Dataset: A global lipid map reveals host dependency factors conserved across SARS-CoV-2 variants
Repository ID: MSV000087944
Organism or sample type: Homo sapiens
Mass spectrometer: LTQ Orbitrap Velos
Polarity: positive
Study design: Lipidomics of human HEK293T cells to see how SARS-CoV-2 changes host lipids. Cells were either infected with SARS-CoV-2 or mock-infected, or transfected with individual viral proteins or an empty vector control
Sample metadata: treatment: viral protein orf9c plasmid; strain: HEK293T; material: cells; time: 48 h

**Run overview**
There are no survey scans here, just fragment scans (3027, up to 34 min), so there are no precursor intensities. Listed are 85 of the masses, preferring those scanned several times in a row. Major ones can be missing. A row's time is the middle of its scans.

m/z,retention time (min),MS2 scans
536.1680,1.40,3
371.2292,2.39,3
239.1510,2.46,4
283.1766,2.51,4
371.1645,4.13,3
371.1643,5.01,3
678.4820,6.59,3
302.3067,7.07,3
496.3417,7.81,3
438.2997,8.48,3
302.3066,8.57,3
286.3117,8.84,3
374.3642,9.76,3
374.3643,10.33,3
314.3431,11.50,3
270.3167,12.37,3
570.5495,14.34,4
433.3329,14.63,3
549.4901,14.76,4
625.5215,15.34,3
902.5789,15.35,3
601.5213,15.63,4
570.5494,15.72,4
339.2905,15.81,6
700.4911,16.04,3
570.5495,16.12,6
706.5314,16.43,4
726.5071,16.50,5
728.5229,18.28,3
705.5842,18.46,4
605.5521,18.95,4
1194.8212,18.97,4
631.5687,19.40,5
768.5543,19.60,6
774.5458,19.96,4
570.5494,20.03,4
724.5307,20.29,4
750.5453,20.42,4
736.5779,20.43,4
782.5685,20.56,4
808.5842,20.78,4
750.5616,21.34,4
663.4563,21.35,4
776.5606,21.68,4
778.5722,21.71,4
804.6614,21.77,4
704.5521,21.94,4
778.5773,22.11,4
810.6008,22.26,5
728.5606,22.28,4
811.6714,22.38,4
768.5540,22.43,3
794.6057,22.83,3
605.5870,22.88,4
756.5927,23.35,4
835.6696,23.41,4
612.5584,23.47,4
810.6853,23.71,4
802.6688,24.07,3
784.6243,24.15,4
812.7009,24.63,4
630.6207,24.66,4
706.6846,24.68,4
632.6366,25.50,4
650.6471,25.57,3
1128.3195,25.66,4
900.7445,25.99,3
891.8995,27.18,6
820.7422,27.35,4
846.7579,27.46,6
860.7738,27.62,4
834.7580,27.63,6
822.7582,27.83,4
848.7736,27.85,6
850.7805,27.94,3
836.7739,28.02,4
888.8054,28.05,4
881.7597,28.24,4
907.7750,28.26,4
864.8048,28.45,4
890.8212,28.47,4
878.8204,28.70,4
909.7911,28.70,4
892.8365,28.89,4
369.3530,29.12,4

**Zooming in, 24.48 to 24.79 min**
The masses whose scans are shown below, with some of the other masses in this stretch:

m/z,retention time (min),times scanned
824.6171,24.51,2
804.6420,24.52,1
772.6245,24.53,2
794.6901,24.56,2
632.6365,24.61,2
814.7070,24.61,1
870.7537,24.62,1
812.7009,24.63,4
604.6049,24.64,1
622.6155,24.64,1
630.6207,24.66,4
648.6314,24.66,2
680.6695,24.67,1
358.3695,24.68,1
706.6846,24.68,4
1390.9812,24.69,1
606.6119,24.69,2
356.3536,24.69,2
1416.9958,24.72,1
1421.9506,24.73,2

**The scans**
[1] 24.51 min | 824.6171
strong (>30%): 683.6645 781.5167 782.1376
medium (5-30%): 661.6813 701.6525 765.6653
Ion formula C45H88NNaO8P+; adduct and structure open. A better scan would help confirm this. Much of the strong signal is not assigned to this ion.

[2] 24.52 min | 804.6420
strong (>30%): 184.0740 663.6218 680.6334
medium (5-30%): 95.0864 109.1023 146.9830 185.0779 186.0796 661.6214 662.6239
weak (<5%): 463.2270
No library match. No confident formula. Losses from the precursor: C2H8NO4P to 663.6218. By mass alone: 95.0864 C7H11+.

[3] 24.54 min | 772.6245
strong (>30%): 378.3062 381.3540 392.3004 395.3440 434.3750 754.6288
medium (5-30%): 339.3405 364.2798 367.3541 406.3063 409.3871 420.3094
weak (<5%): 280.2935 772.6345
Best ion formula, uncertain: C44H87NO7P+. A better scan would help confirm this.

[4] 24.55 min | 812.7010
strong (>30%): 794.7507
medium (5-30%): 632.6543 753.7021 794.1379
Best ion formula, uncertain: C48H94NO8+. Much of the strong signal is not assigned to this ion.

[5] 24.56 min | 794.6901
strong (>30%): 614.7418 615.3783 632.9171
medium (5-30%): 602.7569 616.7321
Ion formula C48H92NO7+; adduct and structure open. A better scan would help confirm this. Much of the strong signal is not assigned to this ion.

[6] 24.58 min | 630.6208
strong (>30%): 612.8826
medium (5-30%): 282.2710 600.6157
Reads as inorganic or metal-containing ion. Estimated probability 0.80.

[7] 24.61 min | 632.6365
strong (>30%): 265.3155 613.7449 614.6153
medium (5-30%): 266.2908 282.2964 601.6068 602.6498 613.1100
Reads as inorganic or metal-containing ion. Estimated probability 0.80.

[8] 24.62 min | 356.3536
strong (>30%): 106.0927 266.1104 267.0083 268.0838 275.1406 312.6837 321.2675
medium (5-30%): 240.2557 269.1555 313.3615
Best ion formula, uncertain: C22H46NO2+. Much of the strong signal is not assigned to this ion.

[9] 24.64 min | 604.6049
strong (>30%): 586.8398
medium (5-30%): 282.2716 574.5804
Ion formula C40H78NO2+; adduct and structure open. A better scan would help confirm this. Much of the strong signal is not assigned to this ion.

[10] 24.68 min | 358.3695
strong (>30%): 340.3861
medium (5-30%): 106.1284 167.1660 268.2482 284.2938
Best ion formula, uncertain: C22H48NO2+.

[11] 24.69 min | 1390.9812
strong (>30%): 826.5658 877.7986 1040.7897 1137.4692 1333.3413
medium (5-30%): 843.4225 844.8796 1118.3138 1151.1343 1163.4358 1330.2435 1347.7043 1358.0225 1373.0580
Best ion formula, uncertain: C75H142NO17P2+. A better scan would help confirm this.

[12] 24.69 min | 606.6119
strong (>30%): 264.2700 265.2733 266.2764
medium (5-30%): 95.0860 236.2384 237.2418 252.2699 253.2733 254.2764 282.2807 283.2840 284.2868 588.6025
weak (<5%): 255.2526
Best ion formula, uncertain: C40H78NO2+. The selected precursor is its M+2 isotope peak.

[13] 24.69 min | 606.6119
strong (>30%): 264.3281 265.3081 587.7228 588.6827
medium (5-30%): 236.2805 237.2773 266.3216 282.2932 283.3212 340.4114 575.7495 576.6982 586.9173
Reads as inorganic or metal-containing ion. Estimated probability 0.80.

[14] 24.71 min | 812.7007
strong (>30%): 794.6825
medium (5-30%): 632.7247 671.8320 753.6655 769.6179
Best ion formula, uncertain: C48H94NO8+.

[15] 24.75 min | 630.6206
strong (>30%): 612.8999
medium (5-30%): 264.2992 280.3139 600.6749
Reads as inorganic or metal-containing ion. A better scan would help confirm this. Estimated probability 0.78.

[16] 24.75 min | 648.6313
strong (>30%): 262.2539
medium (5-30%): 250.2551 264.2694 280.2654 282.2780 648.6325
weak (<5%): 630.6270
C42H82NO3+; most likely C42H81NO3 as [M+H]+. No structure assigned. A better scan would help confirm this. Estimated probability 0.93.
Peaks: m/z 648.6325 precursor | m/z 280.2654 C18H34NO+ | m/z 264.2694 C18H34N+ | m/z 262.2539 C18H32N+

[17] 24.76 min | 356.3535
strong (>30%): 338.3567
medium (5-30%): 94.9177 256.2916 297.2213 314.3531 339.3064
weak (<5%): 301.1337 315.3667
Ion formula C22H46NO2+; adduct and structure open. Much of the strong signal is not assigned to this ion.

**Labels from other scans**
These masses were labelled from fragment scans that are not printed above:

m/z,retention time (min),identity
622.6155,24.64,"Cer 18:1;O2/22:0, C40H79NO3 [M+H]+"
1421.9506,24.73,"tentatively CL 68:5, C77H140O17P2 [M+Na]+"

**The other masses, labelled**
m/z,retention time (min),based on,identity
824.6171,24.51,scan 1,probably C45H88NNaO8P+ (the spectrum may be mixed)
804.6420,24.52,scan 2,unknown
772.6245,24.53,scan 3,tentatively C44H87NO7P+
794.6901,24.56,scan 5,probably C48H92NO7+ (the spectrum may be mixed)
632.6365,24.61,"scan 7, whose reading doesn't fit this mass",unknown
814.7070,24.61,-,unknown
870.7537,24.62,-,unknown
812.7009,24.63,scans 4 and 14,tentatively C48H94NO8+ (the spectrum may be mixed)
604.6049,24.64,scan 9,probably C40H78NO2+ (the spectrum may be mixed)
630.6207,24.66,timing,probably [M+H-H2O]+ of the molecule that gives 648.6314 (C42H81NO3)
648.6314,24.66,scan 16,probably C42H81NO3 [M+H]+
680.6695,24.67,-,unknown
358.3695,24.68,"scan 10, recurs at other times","tentatively C22H48NO2+ (perhaps background, or a peak's tail)"
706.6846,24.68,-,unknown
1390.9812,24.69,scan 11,tentatively C75H142NO17P2+
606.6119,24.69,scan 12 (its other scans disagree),perhaps an isotope peak of C40H78NO2+
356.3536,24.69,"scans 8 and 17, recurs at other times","tentatively C22H46NO2+ (the spectrum may be mixed) (perhaps background, or a peak's tail)"
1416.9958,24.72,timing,probably [M+NH4]+ of the molecule that gives 1421.9506 (tentatively CL 68:5)

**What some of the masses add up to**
- At 24.66 min, 2 masses probably come from one molecule, C42H81NO3: 648.6314 [M+H]+ and 630.6207 [M+H-H2O]+.
- At 24.73 min, 2 masses probably come from one molecule, tentatively CL 68:5 (C77H140O17P2): 1421.9506 [M+Na]+ and 1416.9958 [M+NH4]+.